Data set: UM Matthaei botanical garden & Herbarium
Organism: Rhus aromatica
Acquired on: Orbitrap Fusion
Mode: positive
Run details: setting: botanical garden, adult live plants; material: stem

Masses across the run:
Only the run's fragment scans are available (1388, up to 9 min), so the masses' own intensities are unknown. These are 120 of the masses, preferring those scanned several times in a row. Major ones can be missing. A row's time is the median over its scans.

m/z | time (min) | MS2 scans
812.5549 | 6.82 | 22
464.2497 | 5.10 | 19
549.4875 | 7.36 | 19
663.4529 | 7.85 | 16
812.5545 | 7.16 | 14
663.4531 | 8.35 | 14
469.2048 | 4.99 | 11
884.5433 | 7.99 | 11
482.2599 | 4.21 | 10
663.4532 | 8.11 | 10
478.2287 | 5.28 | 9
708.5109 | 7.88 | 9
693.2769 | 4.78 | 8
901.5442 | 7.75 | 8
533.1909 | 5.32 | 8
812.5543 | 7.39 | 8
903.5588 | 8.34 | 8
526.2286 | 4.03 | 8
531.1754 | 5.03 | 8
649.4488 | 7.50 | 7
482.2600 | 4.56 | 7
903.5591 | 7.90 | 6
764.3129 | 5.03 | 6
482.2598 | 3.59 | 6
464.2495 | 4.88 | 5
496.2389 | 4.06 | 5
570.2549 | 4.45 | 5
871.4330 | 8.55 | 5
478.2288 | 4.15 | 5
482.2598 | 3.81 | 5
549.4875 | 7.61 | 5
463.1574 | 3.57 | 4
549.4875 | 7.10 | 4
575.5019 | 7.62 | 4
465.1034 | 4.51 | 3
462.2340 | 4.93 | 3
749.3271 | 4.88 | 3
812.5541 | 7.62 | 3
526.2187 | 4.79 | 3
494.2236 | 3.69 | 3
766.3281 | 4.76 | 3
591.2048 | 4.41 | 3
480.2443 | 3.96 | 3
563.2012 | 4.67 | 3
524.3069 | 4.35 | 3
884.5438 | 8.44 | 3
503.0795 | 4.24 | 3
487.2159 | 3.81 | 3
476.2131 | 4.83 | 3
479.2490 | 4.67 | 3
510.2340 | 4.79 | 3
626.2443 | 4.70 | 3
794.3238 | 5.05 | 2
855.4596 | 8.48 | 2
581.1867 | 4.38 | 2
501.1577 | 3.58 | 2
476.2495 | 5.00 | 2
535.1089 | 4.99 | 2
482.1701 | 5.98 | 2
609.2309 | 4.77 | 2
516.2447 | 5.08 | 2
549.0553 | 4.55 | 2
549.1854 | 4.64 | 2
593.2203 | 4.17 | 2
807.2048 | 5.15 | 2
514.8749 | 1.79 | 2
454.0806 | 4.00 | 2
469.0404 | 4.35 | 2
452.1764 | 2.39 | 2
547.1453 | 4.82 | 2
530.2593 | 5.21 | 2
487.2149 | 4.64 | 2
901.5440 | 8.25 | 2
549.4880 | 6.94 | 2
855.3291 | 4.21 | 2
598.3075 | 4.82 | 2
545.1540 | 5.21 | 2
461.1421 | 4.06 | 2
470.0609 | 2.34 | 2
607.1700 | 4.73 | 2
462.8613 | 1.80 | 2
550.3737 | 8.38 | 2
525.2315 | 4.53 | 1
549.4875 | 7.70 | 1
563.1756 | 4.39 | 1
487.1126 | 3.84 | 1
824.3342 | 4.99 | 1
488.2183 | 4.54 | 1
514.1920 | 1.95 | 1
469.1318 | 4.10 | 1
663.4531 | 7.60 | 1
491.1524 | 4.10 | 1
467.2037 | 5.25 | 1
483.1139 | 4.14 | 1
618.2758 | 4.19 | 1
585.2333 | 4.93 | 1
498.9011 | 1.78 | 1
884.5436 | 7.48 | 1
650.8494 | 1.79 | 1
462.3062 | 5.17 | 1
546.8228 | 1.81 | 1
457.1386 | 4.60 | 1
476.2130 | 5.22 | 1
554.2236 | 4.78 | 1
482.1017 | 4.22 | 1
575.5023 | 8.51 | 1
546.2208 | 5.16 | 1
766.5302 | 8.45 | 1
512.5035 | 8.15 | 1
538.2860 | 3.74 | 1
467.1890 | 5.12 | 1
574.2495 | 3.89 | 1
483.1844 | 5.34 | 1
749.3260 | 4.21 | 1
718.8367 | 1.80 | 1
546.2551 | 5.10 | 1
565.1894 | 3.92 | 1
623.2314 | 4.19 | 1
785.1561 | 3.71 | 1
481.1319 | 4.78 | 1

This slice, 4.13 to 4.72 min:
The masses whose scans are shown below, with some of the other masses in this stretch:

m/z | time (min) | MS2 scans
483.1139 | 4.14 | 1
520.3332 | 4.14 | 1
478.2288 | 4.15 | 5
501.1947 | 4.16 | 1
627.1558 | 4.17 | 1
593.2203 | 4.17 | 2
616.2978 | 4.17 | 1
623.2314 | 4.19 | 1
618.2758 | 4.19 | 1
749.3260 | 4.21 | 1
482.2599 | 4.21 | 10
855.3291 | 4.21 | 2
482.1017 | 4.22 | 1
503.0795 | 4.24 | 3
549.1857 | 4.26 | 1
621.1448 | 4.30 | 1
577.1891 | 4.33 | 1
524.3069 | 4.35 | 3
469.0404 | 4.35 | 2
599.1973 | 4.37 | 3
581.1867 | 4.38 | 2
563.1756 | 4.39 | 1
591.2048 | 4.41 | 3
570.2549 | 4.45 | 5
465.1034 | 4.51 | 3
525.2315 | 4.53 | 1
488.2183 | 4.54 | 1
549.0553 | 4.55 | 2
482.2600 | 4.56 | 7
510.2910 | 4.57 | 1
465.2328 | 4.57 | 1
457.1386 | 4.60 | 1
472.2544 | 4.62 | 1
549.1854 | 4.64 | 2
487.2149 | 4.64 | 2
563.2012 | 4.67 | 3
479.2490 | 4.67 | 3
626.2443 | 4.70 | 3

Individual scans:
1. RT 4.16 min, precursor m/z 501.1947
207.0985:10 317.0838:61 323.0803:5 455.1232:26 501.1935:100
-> Likely formula C21H34O12 ([M+Na]+, ion C21H34NaO12+).
Annotated peaks: 501.1935: C21H34NaO12+ precursor; 317.0838: C11H18NaO9+; 207.0985: C10H16NaO3+
Ranked candidates for C21H34O12 [M+Na]+: 0.24 CC(C)(O)C1CC=C(C(=O)OC2OC(COC3OCC(O)C(O)C3O)C(O)C(O)C2O)CC1; 0.06 CC(C)(O)C1CC=C(C(=O)OC2OC(COC3OCC(O)(CO)C3O)C(O)C(O)C2O)CC1 (in silico); 0.70 not listed

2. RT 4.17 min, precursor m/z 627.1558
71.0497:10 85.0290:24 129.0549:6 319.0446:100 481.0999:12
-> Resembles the [M+H]+ spectrum of kaempferol-3-O-rutinoside (CC1OC(OCC2OC(Oc3c(-c4ccc(O)cc4)oc4cc(O)cc(O)c4c3=O)C(O)C(O)C2O)C(O)C(O)C1O, m/z 595.1657); the precursor differs by +O2. Formula C27H30O17, [M+H]+. Likely change: two more oxygens.
Annotated peaks: 481.0999: C21H21O13+; 319.0446: C15H11O8+; 129.0549: C6H9O3+; 85.0290: C4H5O2+; 71.0497: C4H7O+

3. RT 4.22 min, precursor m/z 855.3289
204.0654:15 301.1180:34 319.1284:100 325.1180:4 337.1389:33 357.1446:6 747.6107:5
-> Likely formula C41H50N4O16 ([M+H]+, ion C41H51N4O16+).
Annotated peaks: 357.1446: C19H21N2O5+; 337.1389: C16H21N2O6+; 325.1180: C18H17N2O4+; 319.1284: C16H19N2O5+; 301.1180: C16H17N2O4+; 204.0654: C11H10NO3+

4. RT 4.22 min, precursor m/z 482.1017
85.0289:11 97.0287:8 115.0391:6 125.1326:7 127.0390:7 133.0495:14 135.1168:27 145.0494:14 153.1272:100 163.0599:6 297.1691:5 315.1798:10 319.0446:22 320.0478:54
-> Best ion formula, uncertain: C21H21O13+. What was isolated is the M+1 isotope of that ion.

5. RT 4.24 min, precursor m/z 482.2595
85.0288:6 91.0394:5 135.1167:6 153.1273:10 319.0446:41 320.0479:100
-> Likely formula C21H36O11 ([M+NH4]+, ion C21H40NO11+). Much of the strong signal is not assigned to this ion.

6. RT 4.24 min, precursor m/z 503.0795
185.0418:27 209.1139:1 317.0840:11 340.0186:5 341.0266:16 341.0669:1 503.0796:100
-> Tentatively Myricetin-3-O-galactoside, O=c1c(OC2OC(CO)C(O)C(O)C2O)c(-c2cc(O)c(O)c(O)c2)oc2cc(O)cc(O)c12 or a related isomer (C21H20O13, [M+Na]+). Likely class: Flavonoids.
Annotated peaks: 503.0796: C21H20NaO13+ precursor; 341.0669: C18H13O7+; 341.0266: C15H10NaO8+; 340.0186: C15H9NaO8+•; 185.0418: C6H10NaO5+

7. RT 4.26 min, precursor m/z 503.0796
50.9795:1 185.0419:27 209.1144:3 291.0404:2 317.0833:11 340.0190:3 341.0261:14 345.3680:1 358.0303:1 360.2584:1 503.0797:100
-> Tentatively Myricetin-3-O-galactoside, O=c1c(OC2OC(CO)C(O)C(O)C2O)c(-c2cc(O)c(O)c(O)c2)oc2cc(O)cc(O)c12 or a related isomer (C21H20O13, [M+Na]+). Likely class: Flavonoids.
Annotated peaks: 503.0797: C21H20NaO13+ precursor; 341.0261: C15H10NaO8+; 340.0190: C15H9NaO8+•; 185.0419: C6H10NaO5+

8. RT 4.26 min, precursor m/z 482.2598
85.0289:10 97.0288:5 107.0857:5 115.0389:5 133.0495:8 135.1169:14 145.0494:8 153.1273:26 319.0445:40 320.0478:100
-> Likely formula C21H36O11 ([M+NH4]+, ion C21H40NO11+). Much of the strong signal is not assigned to this ion.

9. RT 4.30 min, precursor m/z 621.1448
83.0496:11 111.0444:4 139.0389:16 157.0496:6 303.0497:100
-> Ion formula C28H29O16+; adduct and structure open. Likely class: Flavonoids.
Annotated peaks: 303.0497: C15H11O7+; 157.0496: C7H9O4+; 139.0389: C7H7O3+; 111.0444: C6H7O2+; 83.0496: C5H7O+

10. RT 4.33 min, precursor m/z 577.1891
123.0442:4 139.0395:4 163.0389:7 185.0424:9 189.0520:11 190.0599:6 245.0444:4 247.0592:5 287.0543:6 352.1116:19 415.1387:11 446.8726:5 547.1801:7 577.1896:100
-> Best ion formula, uncertain: C26H34NaO13+.
Annotated peaks: 577.1896: C26H34NaO13+ precursor; 547.1801: C25H32NaO12+ loss of CH2O; 352.1116: C15H21NaO8+•; 245.0444: C13H9O5+; 190.0599: C9H11NaO3+•; 189.0520: C9H10NaO3+; 185.0424: C6H10NaO5+; 163.0389: C9H7O3+; 139.0395: C7H7O3+; 123.0442: C7H7O2+

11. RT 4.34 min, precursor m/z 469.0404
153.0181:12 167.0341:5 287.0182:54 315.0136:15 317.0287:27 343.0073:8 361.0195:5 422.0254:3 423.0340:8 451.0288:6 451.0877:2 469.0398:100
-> Best ion formula, uncertain: C22H13O12+.
Annotated peaks: 469.0398: C22H13O12+ precursor; 423.0340: C21H11O10+ loss of CH2O2; 361.0195: C16H9O10+; 317.0287: C15H9O8+; 153.0181: C7H5O4+

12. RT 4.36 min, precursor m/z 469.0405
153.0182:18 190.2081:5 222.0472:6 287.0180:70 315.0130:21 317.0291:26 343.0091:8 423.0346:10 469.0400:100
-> Likely formula C22H12O12 ([M+H]+, ion C22H13O12+).
Annotated peaks: 469.0400: C22H13O12+ precursor; 423.0346: C21H11O10+ loss of CH2O2; 317.0291: C15H9O8+; 153.0182: C7H5O4+

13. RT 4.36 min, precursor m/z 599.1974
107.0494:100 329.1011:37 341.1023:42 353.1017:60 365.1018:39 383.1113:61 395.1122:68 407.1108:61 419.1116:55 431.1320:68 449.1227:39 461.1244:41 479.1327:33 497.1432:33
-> Tentatively Phloretin + C-Hex, C-Hex, O=C(CCc1ccc(O)cc1)c1c(O)c(C2OC(CO)C(O)C(O)C2O)c(O)c(C2OC(CO)C(O)C(O)C2O)c1O (C27H34O15, [M+H]+). Likely class: Linear 1,3-diarylpropanoids.
Annotated peaks: 497.1432: C26H25O10+; 479.1327: C26H23O9+; 449.1227: C25H21O8+; 431.1320: C22H23O9+; 419.1116: C24H19O7+; 341.1023: C19H17O6+; 329.1011: C18H17O6+; 107.0494: C7H7O+
Ranked candidates for C27H34O15 [M+H]+: 0.52 Phloretin + C-Hex, C-Hex, O=C(CCc1ccc(O)cc1)c1c(O)c(C2OC(CO)C(O)C(O)C2O)c(O)c(C2OC(CO)C(O)C(O)C2O)c1O; 0.03 O=C(CCc1cc(C2OC(CO)C(O)C(O)C2O)c(O)c(C2OC(CO)C(O)C(O)C2O)c1)c1c(O)cc(O)cc1O; 0.45 not listed

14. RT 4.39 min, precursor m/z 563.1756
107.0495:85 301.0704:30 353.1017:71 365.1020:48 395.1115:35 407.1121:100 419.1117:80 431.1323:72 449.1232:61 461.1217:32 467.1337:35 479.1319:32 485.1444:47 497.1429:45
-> Elutes with scan 13, and the two masses fit one molecule, C27H34O15, as [M+H]+ there and [M+H-2H2O]+ here. The ion is then C27H31O13+.
Annotated peaks: 497.1429: C26H25O10+; 485.1444: C25H25O10+ loss of C2H6O3; 479.1319: C26H23O9+; 467.1337: C25H23O9+; 461.1217: C26H21O8+; 449.1232: C25H21O8+; 431.1323: C22H23O9+; 419.1117: C24H19O7+; 395.1115: C22H19O7+; 365.1020: C21H17O6+; 353.1017: C20H17O6+; 301.0704: C16H13O6+; 107.0495: C7H7O+

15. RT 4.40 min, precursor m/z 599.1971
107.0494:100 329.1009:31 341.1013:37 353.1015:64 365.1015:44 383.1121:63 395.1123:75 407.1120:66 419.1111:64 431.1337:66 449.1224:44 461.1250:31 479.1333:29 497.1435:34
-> Tentatively Phloretin + C-Hex, C-Hex, O=C(CCc1ccc(O)cc1)c1c(O)c(C2OC(CO)C(O)C(O)C2O)c(O)c(C2OC(CO)C(O)C(O)C2O)c1O (C27H34O15, [M+H]+). Likely class: Linear 1,3-diarylpropanoids.
Annotated peaks: 497.1435: C26H25O10+; 479.1333: C26H23O9+; 449.1224: C25H21O8+; 431.1337: C22H23O9+; 419.1111: C24H19O7+; 341.1013: C19H17O6+; 329.1009: C18H17O6+; 107.0494: C7H7O+
Ranked candidates for C27H34O15 [M+H]+: 0.52 Phloretin + C-Hex, C-Hex, O=C(CCc1ccc(O)cc1)c1c(O)c(C2OC(CO)C(O)C(O)C2O)c(O)c(C2OC(CO)C(O)C(O)C2O)c1O; 0.03 O=C(CCc1cc(C2OC(CO)C(O)C(O)C2O)c(O)c(C2OC(CO)C(O)C(O)C2O)c1)c1c(O)cc(O)cc1O; 0.45 not listed

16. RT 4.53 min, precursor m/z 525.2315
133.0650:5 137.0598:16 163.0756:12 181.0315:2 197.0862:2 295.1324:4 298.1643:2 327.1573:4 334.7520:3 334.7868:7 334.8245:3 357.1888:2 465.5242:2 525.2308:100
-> Likely formula C26H36O11 ([M+H]+, ion C26H37O11+). This scan alone may not settle the call.
Annotated peaks: 525.2308: C26H37O11+ precursor; 163.0756: C10H11O2+; 137.0598: C8H9O2+; 133.0650: C9H9O+
Ranked candidates for C26H36O11 [M+H]+: 0.11 Secoisolariciresinol monoglucoside, COc1cc(CC(CO)C(COC2OC(CO)C(O)C(O)C2O)Cc2ccc(O)c(OC)c2)ccc1O; 0.89 not listed

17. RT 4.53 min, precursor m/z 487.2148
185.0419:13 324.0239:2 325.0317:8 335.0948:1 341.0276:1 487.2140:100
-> Best ion formula, uncertain: C21H36NaO11+. This scan alone may not settle the call.
Annotated peaks: 487.2140: C21H36NaO11+ precursor; 335.0948: C11H20NaO10+; 185.0419: C6H10NaO5+
Ranked candidates for C21H36O11 [M+Na]+: 0.11 C=CC(C)(CCC=C(C)CO)OC1OC(COC2OCC(O)C(O)C2O)C(O)C(O)C1O; 0.03 C=CC(C)(CCC=C(C)CO)OC1OC(COC2OCC(O)(CO)C2O)C(O)C(O)C1O; 0.86 not listed

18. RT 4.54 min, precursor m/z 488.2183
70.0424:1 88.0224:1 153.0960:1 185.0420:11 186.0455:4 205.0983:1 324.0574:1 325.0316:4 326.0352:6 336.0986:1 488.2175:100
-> Best ion formula, uncertain: C21H36NaO11+. What was isolated is the M+1 isotope of that ion.

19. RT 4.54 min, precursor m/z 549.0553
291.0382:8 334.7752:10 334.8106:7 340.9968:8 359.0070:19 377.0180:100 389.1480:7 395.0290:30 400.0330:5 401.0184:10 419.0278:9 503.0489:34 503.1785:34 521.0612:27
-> Neutral losses: CO to 521.0612, CH2O2 to 503.0489.

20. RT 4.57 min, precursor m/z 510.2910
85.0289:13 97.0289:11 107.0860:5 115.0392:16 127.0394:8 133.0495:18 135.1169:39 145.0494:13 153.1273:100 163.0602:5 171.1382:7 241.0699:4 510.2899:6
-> Best ion formula, uncertain: C23H44NO11+.
Annotated peaks: 510.2899: C23H44NO11+ precursor; 241.0699: C11H13O6+; 171.1382: C10H19O2+; 163.0602: C6H11O5+; 153.1273: C10H17O+; 145.0494: C6H9O4+; 135.1169: C10H15+; 133.0495: C5H9O4+; 127.0394: C6H7O3+; 115.0392: C5H7O3+; 107.0860: C8H11+; 97.0289: C5H5O2+; 85.0289: C4H5O2+

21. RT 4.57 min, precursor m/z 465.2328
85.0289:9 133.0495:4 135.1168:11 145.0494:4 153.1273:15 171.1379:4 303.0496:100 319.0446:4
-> Best ion formula, uncertain: C21H37O11+. Much of the strong signal is not assigned to this ion.

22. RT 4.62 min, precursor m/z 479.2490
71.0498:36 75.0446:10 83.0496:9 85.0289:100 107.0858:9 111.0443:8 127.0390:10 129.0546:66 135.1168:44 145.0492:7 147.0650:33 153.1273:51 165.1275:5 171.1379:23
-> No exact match. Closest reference: 7-Hydroxy-3,7-dimethyl-3-octen-1-yl 6-O-(6-deoxy-alpha-L-mannopyranosyl)-beta-D-glucopyranoside, CC(=CCCC(C)(C)O)CCOC1OC(COC2OC(C)C(O)C(O)C2O)C(O)C(O)C1O ([M+H]+ 481.2643), shifted by -2.0157 (-H2). So [M+H]+ of C22H38O11. Treat the relationship as a lead only.
Annotated peaks: 153.1273: C10H17O+; 147.0650: C6H11O4+; 145.0492: C6H9O4+; 135.1168: C10H15+; 129.0546: C6H9O3+; 127.0390: C6H7O3+; 111.0443: C6H7O2+; 107.0858: C8H11+; 85.0289: C4H5O2+; 83.0496: C5H7O+; 71.0498: C4H7O+

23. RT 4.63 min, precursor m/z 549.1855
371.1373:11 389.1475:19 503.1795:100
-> Neutral losses: CH2O2 to 503.1795. Formula candidates: C29H29N2O9+ 0.20; C20H37O15S+ 0.10.

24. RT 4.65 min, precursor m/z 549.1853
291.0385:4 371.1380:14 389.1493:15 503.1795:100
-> Neutral losses: CH2O2 to 503.1795. Formula candidates: C29H29N2O9+ 0.34; C25H35NaO10P+ 0.23.

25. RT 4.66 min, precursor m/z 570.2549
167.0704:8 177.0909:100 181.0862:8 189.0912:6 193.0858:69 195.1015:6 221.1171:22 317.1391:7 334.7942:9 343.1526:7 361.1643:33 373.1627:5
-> Tentatively COc1cc(C2Oc3c(OC)cc(CCCO)cc3C2COC2OC(CO)C(O)C(O)C2O)cc(OC)c1O or a related isomer (C27H36O12, [M+NH4]+). Likely class: 2-arylbenzofuran flavonoids.
Annotated peaks: 361.1643: C20H25O6+; 343.1526: C20H23O5+; 317.1391: C18H21O5+; 221.1171: C13H17O3+; 195.1015: C11H15O3+; 193.0858: C11H13O3+; 189.0912: C12H13O2+; 181.0862: C10H13O3+; 177.0909: C11H13O2+; 167.0704: C9H11O3+
Ranked candidates for C27H36O12 [M+NH4]+: 0.25 COc1cc(C2Oc3c(OC)cc(CCCO)cc3C2COC2OC(CO)C(O)C(O)C2O)cc(OC)c1O; 0.75 not listed

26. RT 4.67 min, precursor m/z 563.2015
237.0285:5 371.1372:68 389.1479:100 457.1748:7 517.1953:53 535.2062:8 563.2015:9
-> Neutral losses: CH2O2 to 517.1953. Formula candidates: C30H31N2O9+ 0.45.

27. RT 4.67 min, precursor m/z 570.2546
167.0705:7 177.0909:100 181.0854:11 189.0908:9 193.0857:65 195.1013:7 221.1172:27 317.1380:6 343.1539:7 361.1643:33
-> Tentatively COc1cc(C2Oc3c(OC)cc(CCCO)cc3C2COC2OC(CO)C(O)C(O)C2O)cc(OC)c1O or a related isomer (C27H36O12, [M+NH4]+). Likely class: 2-arylbenzofuran flavonoids.
Annotated peaks: 361.1643: C20H25O6+; 343.1539: C20H23O5+; 317.1380: C18H21O5+; 221.1172: C13H17O3+; 195.1013: C11H15O3+; 193.0857: C11H13O3+; 189.0908: C12H13O2+; 181.0854: C10H13O3+; 177.0909: C11H13O2+; 167.0705: C9H11O3+
Ranked candidates for C27H36O12 [M+NH4]+: 0.25 COc1cc(C2Oc3c(OC)cc(CCCO)cc3C2COC2OC(CO)C(O)C(O)C2O)cc(OC)c1O; 0.75 not listed

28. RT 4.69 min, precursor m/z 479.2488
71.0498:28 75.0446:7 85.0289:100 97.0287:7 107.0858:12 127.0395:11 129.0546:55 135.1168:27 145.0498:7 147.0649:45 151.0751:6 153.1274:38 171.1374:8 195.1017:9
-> Likely formula C22H38O11 ([M+H]+, ion C22H39O11+).
Annotated peaks: 195.1017: C11H15O3+; 171.1374: C10H19O2+; 153.1274: C10H17O+; 151.0751: C9H11O2+; 147.0649: C6H11O4+; 145.0498: C6H9O4+; 135.1168: C10H15+; 129.0546: C6H9O3+; 127.0395: C6H7O3+; 107.0858: C8H11+; 97.0287: C5H5O2+; 85.0289: C4H5O2+; 75.0446: C3H7O2+; 71.0498: C4H7O+

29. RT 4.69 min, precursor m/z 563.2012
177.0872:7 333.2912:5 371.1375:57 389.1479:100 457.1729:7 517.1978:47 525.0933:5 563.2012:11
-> Neutral losses: CH2O2 to 517.1978. Formula candidates: C30H31N2O9+ 0.34.

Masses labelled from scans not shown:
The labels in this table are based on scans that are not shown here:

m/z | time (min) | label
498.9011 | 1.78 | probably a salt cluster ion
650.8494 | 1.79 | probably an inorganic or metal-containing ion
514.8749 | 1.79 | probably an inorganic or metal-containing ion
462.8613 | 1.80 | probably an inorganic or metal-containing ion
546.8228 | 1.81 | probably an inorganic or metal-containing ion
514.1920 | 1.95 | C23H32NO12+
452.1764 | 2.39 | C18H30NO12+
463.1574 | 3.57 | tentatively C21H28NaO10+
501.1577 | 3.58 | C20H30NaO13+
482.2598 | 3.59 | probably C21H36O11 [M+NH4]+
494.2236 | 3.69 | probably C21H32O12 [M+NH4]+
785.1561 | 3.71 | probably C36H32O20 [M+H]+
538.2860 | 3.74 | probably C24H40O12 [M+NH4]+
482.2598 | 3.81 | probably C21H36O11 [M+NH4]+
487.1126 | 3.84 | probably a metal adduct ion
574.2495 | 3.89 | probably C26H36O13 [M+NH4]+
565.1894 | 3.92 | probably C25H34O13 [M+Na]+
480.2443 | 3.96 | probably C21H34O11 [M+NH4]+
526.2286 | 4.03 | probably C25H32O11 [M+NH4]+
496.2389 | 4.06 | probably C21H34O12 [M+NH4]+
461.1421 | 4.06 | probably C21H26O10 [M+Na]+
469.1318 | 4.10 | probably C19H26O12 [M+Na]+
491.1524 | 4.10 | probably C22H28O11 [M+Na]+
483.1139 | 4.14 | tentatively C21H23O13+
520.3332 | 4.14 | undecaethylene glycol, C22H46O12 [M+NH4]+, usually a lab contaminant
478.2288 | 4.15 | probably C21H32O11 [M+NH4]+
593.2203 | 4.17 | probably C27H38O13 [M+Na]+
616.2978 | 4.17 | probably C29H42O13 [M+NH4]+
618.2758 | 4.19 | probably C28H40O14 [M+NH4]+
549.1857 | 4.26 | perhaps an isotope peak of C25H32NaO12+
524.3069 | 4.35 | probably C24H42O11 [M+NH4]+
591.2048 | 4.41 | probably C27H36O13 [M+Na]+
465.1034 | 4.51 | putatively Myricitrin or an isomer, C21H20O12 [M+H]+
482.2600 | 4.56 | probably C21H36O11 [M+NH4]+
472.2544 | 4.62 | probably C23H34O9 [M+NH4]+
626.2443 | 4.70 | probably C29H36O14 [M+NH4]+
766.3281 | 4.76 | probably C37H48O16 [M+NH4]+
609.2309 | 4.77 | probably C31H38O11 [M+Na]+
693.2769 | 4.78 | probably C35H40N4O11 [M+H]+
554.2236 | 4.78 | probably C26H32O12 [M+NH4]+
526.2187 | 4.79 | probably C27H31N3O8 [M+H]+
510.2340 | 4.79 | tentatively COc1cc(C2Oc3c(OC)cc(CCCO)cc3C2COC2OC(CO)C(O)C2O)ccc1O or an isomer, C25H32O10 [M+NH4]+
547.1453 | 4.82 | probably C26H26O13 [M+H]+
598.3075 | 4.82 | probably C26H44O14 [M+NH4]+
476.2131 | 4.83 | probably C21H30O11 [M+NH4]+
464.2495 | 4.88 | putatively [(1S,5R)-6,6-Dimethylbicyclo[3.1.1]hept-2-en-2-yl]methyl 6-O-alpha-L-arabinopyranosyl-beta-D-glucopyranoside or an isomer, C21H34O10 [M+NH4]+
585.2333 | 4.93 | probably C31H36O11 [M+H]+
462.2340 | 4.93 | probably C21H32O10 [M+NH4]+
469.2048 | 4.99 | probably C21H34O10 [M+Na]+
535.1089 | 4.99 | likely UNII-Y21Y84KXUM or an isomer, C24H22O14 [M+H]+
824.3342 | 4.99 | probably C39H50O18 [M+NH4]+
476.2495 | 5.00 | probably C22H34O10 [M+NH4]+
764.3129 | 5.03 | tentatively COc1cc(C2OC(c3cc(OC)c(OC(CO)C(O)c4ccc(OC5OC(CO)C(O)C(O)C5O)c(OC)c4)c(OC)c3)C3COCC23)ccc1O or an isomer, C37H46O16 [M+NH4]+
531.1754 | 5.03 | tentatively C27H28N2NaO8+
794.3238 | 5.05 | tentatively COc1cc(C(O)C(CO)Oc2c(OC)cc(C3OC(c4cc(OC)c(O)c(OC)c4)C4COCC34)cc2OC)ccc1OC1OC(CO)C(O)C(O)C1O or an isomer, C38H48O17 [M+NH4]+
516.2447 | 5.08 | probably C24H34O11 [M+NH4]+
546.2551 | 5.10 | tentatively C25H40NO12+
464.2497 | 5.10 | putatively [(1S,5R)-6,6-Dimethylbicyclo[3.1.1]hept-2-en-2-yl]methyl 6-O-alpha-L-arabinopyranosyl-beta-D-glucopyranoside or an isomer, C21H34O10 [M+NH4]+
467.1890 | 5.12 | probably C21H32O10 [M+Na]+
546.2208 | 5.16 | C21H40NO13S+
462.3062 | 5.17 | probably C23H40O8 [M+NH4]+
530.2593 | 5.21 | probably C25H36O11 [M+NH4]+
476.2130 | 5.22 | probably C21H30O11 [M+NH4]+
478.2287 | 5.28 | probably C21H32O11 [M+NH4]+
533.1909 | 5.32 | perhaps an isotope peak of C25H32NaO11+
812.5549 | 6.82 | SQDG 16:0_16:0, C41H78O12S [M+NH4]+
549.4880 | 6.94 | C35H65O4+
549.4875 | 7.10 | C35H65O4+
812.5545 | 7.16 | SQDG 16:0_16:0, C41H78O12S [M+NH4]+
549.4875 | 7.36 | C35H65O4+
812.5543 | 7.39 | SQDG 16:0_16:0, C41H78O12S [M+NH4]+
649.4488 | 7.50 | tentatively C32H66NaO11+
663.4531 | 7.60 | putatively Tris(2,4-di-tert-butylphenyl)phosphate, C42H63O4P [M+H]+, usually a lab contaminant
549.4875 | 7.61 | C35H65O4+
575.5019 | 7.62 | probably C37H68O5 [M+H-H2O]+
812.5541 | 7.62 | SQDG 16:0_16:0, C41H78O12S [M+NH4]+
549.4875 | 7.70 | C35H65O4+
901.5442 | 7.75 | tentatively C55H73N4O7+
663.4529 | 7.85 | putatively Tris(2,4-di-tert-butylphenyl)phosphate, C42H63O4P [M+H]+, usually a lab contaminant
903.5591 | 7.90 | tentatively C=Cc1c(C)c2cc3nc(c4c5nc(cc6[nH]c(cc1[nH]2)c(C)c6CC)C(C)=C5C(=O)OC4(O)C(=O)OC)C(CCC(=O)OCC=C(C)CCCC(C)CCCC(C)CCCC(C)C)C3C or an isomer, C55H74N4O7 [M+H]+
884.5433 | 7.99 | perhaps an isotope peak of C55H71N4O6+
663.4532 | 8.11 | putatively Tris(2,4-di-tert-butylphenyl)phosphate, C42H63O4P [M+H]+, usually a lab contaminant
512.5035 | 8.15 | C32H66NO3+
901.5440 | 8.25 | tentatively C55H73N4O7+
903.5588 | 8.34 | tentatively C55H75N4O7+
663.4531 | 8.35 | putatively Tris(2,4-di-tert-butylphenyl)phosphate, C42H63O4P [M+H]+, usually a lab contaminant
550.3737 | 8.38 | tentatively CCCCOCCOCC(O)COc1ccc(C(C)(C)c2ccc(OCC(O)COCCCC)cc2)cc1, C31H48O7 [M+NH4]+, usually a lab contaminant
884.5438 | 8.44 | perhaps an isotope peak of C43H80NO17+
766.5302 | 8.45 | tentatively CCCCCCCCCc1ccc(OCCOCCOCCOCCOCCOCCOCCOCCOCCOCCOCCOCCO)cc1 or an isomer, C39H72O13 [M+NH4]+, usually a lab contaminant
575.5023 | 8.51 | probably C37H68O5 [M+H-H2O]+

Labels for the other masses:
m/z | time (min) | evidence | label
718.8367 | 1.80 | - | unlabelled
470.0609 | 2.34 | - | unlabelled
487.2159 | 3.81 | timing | probably [M+Na]+ of the molecule that gives 482.2598 (C21H36O11)
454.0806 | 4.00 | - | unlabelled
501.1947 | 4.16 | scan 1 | probably C21H34O12 [M+Na]+
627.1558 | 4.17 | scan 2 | probably C27H30O17 [M+H]+
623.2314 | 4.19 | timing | probably [M+Na]+ of the molecule that gives 618.2758 (C28H40O14)
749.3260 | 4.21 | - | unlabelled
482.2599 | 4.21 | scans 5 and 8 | probably C21H36O11 [M+NH4]+ (the spectrum may be mixed)
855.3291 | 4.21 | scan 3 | probably C41H50N4O16 [M+H]+
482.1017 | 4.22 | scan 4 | perhaps an isotope peak of C21H21O13+
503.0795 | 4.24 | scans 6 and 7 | tentatively Myricetin-3-O-galactoside or an isomer, C21H20O13 [M+Na]+
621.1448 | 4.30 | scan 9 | C28H29O16+
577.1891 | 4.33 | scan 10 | tentatively C26H34NaO13+
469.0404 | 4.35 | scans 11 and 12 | probably C22H12O12 [M+H]+
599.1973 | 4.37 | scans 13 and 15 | tentatively Phloretin + C-Hex, C-Hex, C27H34O15 [M+H]+
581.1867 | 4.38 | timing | probably [M+H-H2O]+ of the molecule that gives 599.1973 (tentatively Phloretin + C-Hex, C-Hex)
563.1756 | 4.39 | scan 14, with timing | probably [M+H-2H2O]+ of the molecule that gives 599.1973 (tentatively Phloretin + C-Hex, C-Hex)
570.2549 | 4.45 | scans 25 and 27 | tentatively COc1cc(C2Oc3c(OC)cc(CCCO)cc3C2COC2OC(CO)C(O)C(O)C2O)cc(OC)c1O or an isomer, C27H36O12 [M+NH4]+
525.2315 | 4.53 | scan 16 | probably C26H36O11 [M+H]+
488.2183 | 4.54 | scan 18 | perhaps an isotope peak of C21H36NaO11+
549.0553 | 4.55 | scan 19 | unlabelled
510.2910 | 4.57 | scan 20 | tentatively C23H44NO11+
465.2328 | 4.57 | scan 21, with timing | probably [M+H]+ of the molecule that gives 482.2600 (C21H36O11)
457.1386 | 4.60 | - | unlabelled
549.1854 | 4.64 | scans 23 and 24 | unlabelled
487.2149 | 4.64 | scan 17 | tentatively C21H36NaO11+
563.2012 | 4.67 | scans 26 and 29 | unlabelled
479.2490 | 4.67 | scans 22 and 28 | probably C22H38O11 [M+H]+
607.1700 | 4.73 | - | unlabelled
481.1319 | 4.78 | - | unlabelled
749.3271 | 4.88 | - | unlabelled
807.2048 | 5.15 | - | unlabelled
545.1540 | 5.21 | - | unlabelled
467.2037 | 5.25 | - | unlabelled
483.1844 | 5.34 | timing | probably [M+Na]+ of the molecule that gives 478.2287 (C21H32O11)
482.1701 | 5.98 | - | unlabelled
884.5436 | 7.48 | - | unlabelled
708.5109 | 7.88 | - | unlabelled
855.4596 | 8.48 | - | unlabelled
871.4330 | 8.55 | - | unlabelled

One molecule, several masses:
- At 3.81 min, 2 masses probably come from one molecule, C21H36O11: 482.2598 [M+NH4]+ and 487.2159 [M+Na]+.
- At 4.19 min, 2 masses probably come from one molecule, C28H40O14: 618.2758 [M+NH4]+ and 623.2314 [M+Na]+.
- At 4.37 min, 3 masses probably come from one molecule, tentatively Phloretin + C-Hex, C-Hex (C27H34O15): 599.1973 [M+H]+, 581.1867 [M+H-H2O]+ and 563.1756 [M+H-2H2O]+.
- At 4.56 min, 2 masses probably come from one molecule, C21H36O11: 482.2600 [M+NH4]+ and 465.2328 [M+H]+.
- At 5.28 min, 2 masses probably come from one molecule, C21H32O11: 478.2287 [M+NH4]+ and 483.1844 [M+Na]+.